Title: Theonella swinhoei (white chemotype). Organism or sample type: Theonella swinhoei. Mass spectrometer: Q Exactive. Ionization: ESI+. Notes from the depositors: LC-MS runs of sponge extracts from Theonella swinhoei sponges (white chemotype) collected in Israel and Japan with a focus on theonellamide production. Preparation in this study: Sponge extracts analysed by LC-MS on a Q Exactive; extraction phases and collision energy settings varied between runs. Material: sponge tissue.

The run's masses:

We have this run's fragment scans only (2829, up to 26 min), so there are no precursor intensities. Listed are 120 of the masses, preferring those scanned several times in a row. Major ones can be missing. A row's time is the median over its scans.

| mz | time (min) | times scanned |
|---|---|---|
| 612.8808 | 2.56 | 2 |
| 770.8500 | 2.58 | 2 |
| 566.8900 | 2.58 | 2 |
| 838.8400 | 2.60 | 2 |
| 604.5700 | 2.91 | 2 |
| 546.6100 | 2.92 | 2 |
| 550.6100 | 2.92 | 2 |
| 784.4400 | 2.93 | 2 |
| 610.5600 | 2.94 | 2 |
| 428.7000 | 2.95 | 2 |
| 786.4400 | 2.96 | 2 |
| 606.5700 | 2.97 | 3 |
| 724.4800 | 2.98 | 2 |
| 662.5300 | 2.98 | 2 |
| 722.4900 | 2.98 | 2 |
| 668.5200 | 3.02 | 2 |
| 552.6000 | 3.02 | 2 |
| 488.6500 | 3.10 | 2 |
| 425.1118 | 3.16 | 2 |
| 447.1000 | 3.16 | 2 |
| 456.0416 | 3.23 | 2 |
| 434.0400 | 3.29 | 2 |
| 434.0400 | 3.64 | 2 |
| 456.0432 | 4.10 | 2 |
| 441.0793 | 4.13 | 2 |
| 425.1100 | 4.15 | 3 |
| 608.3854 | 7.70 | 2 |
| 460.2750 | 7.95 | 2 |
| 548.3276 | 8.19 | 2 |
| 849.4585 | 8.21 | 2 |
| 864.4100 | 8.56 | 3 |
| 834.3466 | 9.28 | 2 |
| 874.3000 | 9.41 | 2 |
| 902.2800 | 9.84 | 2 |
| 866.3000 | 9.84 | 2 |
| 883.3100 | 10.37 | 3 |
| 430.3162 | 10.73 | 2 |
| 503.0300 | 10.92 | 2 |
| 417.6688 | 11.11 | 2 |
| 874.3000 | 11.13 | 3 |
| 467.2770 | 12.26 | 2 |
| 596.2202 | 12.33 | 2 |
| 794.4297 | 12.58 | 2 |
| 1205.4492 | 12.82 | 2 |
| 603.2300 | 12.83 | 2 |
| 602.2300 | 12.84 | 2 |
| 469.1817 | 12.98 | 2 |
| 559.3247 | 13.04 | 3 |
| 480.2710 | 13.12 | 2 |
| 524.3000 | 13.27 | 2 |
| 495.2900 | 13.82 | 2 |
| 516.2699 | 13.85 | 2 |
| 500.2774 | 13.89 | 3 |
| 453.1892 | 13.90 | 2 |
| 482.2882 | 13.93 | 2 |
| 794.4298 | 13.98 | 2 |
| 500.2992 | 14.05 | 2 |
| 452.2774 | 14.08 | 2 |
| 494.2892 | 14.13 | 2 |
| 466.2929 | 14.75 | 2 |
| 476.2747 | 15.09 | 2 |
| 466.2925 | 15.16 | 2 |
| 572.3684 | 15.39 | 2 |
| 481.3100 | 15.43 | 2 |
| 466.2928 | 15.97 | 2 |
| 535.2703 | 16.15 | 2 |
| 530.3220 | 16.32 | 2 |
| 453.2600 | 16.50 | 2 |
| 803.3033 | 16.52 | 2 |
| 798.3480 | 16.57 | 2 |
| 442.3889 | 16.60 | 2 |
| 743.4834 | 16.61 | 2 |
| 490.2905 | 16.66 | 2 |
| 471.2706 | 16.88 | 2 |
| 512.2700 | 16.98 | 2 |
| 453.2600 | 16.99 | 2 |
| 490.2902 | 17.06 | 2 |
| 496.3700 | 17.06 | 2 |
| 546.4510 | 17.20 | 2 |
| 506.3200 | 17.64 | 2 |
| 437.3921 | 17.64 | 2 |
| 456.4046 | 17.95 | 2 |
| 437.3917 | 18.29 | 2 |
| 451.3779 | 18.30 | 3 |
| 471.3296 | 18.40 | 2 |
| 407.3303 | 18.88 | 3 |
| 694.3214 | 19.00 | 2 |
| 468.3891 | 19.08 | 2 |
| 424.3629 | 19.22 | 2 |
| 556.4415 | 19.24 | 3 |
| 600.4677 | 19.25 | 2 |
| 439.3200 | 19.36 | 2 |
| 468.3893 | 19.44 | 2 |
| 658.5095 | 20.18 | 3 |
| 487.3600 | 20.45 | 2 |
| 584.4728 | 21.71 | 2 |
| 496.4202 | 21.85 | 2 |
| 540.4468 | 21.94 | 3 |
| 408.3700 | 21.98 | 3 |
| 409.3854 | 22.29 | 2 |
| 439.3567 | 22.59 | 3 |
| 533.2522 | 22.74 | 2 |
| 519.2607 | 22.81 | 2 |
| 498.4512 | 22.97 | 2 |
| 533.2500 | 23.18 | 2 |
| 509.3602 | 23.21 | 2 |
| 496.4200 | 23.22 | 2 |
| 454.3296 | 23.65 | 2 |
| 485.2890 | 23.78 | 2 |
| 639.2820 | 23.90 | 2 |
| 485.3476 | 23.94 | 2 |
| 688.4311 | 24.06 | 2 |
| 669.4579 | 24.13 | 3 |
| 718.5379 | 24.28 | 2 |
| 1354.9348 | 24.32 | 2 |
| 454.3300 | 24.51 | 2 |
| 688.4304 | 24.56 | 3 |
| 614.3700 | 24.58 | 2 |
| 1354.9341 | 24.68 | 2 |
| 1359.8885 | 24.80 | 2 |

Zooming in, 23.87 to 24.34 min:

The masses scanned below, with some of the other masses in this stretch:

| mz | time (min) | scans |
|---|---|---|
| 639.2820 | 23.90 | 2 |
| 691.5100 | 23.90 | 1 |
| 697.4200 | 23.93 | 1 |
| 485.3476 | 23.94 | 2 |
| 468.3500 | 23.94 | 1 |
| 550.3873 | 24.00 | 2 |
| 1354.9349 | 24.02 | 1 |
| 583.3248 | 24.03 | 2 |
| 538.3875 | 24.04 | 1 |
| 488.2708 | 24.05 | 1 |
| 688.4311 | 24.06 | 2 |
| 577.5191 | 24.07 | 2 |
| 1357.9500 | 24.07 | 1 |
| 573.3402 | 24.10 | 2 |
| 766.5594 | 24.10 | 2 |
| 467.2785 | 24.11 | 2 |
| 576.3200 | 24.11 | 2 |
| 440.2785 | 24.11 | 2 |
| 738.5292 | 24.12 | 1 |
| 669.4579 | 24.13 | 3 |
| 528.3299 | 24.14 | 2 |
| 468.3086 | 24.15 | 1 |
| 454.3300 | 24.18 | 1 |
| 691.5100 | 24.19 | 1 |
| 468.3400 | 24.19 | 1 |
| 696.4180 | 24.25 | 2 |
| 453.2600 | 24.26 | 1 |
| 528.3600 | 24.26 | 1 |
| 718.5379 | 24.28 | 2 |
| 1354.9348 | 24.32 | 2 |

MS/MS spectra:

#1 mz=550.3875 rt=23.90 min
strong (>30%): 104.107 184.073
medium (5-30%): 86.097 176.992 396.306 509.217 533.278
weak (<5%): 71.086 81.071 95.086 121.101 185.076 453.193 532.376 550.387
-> lysophosphatidylcholine; LPC 20:1; C28H56NO7P; [M+H]+.
Fragment ions: 550.387 = C28H57NO7P+ (precursor); 532.376 = C28H55NO6P+ (loss of H2O); 184.073 = C5H15NO4P+; 104.107 = C5H14NO+; 86.097 = C5H12N+

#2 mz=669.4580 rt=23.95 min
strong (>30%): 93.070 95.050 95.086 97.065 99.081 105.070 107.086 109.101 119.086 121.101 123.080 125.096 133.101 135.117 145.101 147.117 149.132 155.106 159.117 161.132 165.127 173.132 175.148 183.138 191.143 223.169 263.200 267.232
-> Low-mass fragments fit 173.132 C13H17+, 159.117 C12H15+, 149.132 C11H17+, 147.117 C11H15+, 145.101 C11H13+, 135.117 C10H15+, 133.101 C10H13+, 125.096 C8H13O+, 123.080 C8H11O+, 121.101 C9H13+, 119.086 C9H11+, 109.101 C8H13+, 107.086 C8H11+, 105.070 C8H9+, 99.081 C6H11O+, 97.065 C6H9O+, 95.086 C7H11+, 95.050 C6H7O+, 93.070 C7H9+.

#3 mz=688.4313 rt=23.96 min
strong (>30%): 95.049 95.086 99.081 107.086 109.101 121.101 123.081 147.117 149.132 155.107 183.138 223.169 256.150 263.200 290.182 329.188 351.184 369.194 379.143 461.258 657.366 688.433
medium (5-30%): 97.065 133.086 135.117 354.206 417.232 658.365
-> Low-mass fragments fit 155.107 C9H15O2+, 133.086 C6H13O3+, 123.081 C8H11O+, 121.101 C9H13+, 109.101 C8H13+, 107.086 C8H11+, 99.081 C6H11O+, 97.065 C6H9O+, 95.086 C7H11+, 95.049 C6H7O+. Often a marker: 133.086 (polyethylene glycol unit); isomers are possible.

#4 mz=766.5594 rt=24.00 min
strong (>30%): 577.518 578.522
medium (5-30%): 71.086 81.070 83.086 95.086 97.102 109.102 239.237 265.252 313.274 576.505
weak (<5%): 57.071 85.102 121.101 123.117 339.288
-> Level 3: PG 34:1 | C40H77O10P | [M+NH4]+.
Fragment ions: 313.274 = C19H37O3+; 109.102 = C8H13+; 97.102 = C7H13+; 95.086 = C7H11+; 83.086 = C6H11+; 81.070 = C6H9+; 71.086 = C5H11+

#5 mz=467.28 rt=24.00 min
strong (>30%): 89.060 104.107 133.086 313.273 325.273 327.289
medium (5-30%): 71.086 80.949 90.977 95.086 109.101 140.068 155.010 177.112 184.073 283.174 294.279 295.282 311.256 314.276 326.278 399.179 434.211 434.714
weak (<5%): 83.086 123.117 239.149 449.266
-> Low-mass fragments fit 133.086 C6H13O3+, 109.101 C8H13+, 104.107 C5H14NO+, 95.086 C7H11+, 89.060 C4H9O2+, 71.086 C5H11+. Often a marker: 133.086 (polyethylene glycol unit), 104.107 (choline), 89.060 (polyethylene glycol unit); isomers are possible.

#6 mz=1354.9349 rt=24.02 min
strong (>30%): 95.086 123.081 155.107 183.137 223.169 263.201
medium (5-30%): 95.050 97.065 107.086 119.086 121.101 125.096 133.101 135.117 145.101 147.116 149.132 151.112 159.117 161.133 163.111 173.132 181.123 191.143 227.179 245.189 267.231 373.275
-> Low-mass fragments fit 173.132 C13H17+, 161.133 C12H17+, 151.112 C10H15O+, 149.132 C11H17+, 145.101 C11H13+, 135.117 C10H15+, 133.101 C10H13+, 125.096 C8H13O+, 123.081 C8H11O+, 121.101 C9H13+, 119.086 C9H11+, 107.086 C8H11+, 97.065 C6H9O+, 95.086 C7H11+, 95.050 C6H7O+.

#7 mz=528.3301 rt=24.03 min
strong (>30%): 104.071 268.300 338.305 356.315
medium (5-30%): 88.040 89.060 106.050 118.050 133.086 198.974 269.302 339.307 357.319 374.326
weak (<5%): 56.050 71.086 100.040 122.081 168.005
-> Low-mass fragments fit 133.086 C6H13O3+, 118.050 C4H8NO3+, 106.050 C3H8NO3+, 104.071 C4H10NO2+, 89.060 C4H9O2+, 88.040 C3H6NO2+.

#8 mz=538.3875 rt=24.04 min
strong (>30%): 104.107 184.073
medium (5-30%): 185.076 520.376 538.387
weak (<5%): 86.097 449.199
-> Fragments are those of a lysophosphatidylcholine. Mass fits LPC 19:0, C27H56NO7P, as [M+H]+.
Fragment ions: 538.387 = C27H57NO7P+ (precursor); 520.376 = C27H55NO6P+ (loss of H2O); 184.073 = C5H15NO4P+; 104.107 = C5H14NO+; 86.097 = C5H12N+

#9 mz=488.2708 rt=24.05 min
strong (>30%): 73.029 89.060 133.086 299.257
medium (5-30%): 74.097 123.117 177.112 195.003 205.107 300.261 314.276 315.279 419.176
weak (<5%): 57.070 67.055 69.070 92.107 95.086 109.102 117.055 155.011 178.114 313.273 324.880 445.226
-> Low-mass fragments fit 133.086 C6H13O3+, 123.117 C9H15+, 89.060 C4H9O2+, 74.097 C4H12N+, 73.029 C3H5O2+. Often a marker: 133.086 (polyethylene glycol unit), 89.060 (polyethylene glycol unit); isomers are possible.

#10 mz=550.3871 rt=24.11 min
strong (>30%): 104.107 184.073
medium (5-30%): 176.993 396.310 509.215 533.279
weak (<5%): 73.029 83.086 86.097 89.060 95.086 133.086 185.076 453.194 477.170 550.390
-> Lipid: LPC 20:1 (C28H56NO7P, [M+H]+).
Fragment ions: 550.390 = C28H57NO7P+ (precursor); 184.073 = C5H15NO4P+; 104.107 = C5H14NO+

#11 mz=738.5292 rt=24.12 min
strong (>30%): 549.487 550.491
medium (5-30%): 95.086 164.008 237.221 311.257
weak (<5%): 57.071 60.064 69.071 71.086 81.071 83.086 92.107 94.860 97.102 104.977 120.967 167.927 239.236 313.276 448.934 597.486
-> Level 3: PG 32:1 | C38H73O10P | [M+NH4]+.
Fragment ions: 237.221 = C16H29O+; 95.086 = C7H11+; 71.086 = C5H11+; 69.071 = C5H9+

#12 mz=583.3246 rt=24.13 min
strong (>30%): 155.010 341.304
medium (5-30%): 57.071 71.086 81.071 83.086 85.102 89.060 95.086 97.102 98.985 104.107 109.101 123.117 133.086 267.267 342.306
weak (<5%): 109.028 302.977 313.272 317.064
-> Low-mass fragments fit 133.086 C6H13O3+, 123.117 C9H15+, 109.101 C8H13+, 104.107 C5H14NO+, 97.102 C7H13+, 95.086 C7H11+, 89.060 C4H9O2+, 85.102 C6H13+, 83.086 C6H11+, 81.071 C6H9+, 71.086 C5H11+, 57.071 C4H9+.

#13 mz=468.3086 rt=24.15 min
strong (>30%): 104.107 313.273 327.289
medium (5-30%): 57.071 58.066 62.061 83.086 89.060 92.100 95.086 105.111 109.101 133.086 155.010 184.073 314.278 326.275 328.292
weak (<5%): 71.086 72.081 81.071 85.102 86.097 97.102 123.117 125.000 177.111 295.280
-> Precursor ion composition C22H47NO7P+; no structure assigned.
Fragment ions: 184.073 = C5H15NO4P+; 155.010 = C3H8O5P+; 133.086 = C6H13O3+; 109.101 = C8H13+; 104.107 = C5H14NO+; 97.102 = C7H13+; 95.086 = C7H11+; 89.060 = C4H9O2+; 83.086 = C6H11+; 72.081 = C4H10N+; 62.061 = C2H8NO+; 58.066 = C3H8N+; 57.071 = C4H9+

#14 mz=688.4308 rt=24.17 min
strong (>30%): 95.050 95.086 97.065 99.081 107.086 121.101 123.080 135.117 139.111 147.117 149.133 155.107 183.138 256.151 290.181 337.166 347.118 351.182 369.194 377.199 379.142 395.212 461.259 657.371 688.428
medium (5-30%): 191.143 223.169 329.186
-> Low-mass fragments fit 155.107 C9H15O2+, 149.133 C11H17+, 147.117 C11H15+, 135.117 C10H15+, 121.101 C9H13+, 107.086 C8H11+, 99.081 C6H11O+, 97.065 C6H9O+, 95.086 C7H11+, 95.050 C6H7O+.

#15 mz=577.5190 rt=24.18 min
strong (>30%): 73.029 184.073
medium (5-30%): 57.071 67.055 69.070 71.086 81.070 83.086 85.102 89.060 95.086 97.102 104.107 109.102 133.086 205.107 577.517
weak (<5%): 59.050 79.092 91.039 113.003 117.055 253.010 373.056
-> Low-mass fragments fit 109.102 C8H13+, 104.107 C5H14NO+, 97.102 C7H13+, 95.086 C7H11+, 89.060 C4H9O2+, 85.102 C6H13+, 83.086 C6H11+, 81.070 C6H9+, 73.029 C3H5O2+, 71.086 C5H11+, 69.070 C5H9+, 67.055 C5H7+, 57.071 C4H9+. Often a marker: 104.107 (choline), 89.060 (polyethylene glycol unit); isomers are possible.

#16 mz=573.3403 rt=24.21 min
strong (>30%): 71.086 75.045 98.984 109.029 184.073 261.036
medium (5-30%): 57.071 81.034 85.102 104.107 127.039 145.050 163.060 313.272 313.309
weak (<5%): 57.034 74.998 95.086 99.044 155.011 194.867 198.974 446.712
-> Low-mass fragments fit 145.050 C6H9O4+, 127.039 C6H7O3+, 109.029 C6H5O2+, 104.107 C5H14NO+, 85.102 C6H13+, 81.034 C5H5O+, 75.045 C3H7O2+. Often a marker: 104.107 (choline); isomers are possible.

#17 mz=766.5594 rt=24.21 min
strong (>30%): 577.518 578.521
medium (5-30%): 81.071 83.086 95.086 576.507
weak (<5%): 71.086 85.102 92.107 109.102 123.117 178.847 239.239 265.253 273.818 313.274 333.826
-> [M+NH4]+ of PG 34:1, C40H77O10P (rule-based lipid annotation).
Fragment ions: 95.086 = C7H11+; 83.086 = C6H11+; 81.071 = C6H9+

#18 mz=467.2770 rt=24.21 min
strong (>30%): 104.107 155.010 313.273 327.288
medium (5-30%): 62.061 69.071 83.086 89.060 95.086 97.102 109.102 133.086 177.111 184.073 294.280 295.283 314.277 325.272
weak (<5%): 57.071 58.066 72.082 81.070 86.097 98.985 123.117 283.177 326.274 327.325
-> Low-mass fragments fit 133.086 C6H13O3+, 109.102 C8H13+, 104.107 C5H14NO+, 97.102 C7H13+, 95.086 C7H11+, 89.060 C4H9O2+, 83.086 C6H11+, 69.071 C5H9+, 62.061 C2H8NO+. Often a marker: 133.086 (polyethylene glycol unit), 104.107 (choline), 89.060 (polyethylene glycol unit); isomers are possible.

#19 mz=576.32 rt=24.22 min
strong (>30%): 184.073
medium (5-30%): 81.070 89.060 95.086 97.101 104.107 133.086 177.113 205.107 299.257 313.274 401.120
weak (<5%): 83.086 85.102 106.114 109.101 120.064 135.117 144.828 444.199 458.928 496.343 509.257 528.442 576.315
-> Low-mass fragments fit 104.107 C5H14NO+, 97.101 C7H13+, 95.086 C7H11+, 89.060 C4H9O2+, 81.070 C6H9+. Often a marker: 104.107 (choline), 89.060 (polyethylene glycol unit); isomers are possible.

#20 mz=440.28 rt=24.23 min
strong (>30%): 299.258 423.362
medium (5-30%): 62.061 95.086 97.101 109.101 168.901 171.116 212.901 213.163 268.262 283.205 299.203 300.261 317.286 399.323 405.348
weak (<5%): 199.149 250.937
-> Low-mass fragments fit 109.101 C8H13+, 97.101 C7H13+, 95.086 C7H11+, 62.061 C2H8NO+.

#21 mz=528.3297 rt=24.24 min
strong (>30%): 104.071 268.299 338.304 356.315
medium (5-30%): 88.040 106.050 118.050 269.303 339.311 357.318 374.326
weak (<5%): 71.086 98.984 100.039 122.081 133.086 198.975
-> Low-mass fragments fit 118.050 C4H8NO3+, 106.050 C3H8NO3+, 104.071 C4H10NO2+, 88.040 C3H6NO2+.

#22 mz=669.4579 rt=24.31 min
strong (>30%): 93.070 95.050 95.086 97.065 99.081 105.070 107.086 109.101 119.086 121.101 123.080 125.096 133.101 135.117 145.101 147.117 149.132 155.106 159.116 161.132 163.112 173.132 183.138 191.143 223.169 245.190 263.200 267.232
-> Low-mass fragments fit 161.132 C12H17+, 149.132 C11H17+, 147.117 C11H15+, 135.117 C10H15+, 133.101 C10H13+, 125.096 C8H13O+, 123.080 C8H11O+, 121.101 C9H13+, 119.086 C9H11+, 109.101 C8H13+, 107.086 C8H11+, 105.070 C8H9+, 99.081 C6H11O+, 97.065 C6H9O+, 95.086 C7H11+, 95.050 C6H7O+, 93.070 C7H9+.

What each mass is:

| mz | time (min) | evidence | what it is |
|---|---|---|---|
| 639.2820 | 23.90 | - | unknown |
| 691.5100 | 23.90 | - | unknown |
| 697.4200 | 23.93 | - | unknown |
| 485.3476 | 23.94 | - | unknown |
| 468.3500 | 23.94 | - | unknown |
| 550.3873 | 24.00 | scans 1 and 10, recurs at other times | LPC 20:1, C28H56NO7P [M+H]+ (perhaps background, or a peak's tail) |
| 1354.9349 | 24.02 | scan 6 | unknown |
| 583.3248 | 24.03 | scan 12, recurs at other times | unknown (perhaps background, or a peak's tail) |
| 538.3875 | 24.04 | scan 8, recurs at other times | LPC 19:0, C27H56NO7P [M+H]+ (perhaps background, or a peak's tail) |
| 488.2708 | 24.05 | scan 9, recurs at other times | unknown (perhaps background, or a peak's tail) |
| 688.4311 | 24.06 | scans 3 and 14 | unknown |
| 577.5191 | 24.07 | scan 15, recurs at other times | unknown (perhaps background, or a peak's tail) |
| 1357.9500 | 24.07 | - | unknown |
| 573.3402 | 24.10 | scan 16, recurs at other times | unknown (perhaps background, or a peak's tail) |
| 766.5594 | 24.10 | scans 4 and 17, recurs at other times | PG 34:1 or its isomer BMP, C40H77O10P [M+NH4]+ (perhaps background, or a peak's tail) |
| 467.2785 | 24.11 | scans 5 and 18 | unknown |
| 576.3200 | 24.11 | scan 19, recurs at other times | unknown (perhaps background, or a peak's tail) |
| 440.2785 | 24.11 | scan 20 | unknown |
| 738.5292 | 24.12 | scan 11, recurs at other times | PG 32:1 or its isomer BMP, C38H73O10P [M+NH4]+ (perhaps background, or a peak's tail) |
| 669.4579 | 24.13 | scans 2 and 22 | unknown |
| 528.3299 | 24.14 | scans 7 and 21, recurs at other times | unknown (perhaps background, or a peak's tail) |
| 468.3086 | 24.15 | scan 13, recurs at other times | C22H47NO7P+ (perhaps background, or a peak's tail) |
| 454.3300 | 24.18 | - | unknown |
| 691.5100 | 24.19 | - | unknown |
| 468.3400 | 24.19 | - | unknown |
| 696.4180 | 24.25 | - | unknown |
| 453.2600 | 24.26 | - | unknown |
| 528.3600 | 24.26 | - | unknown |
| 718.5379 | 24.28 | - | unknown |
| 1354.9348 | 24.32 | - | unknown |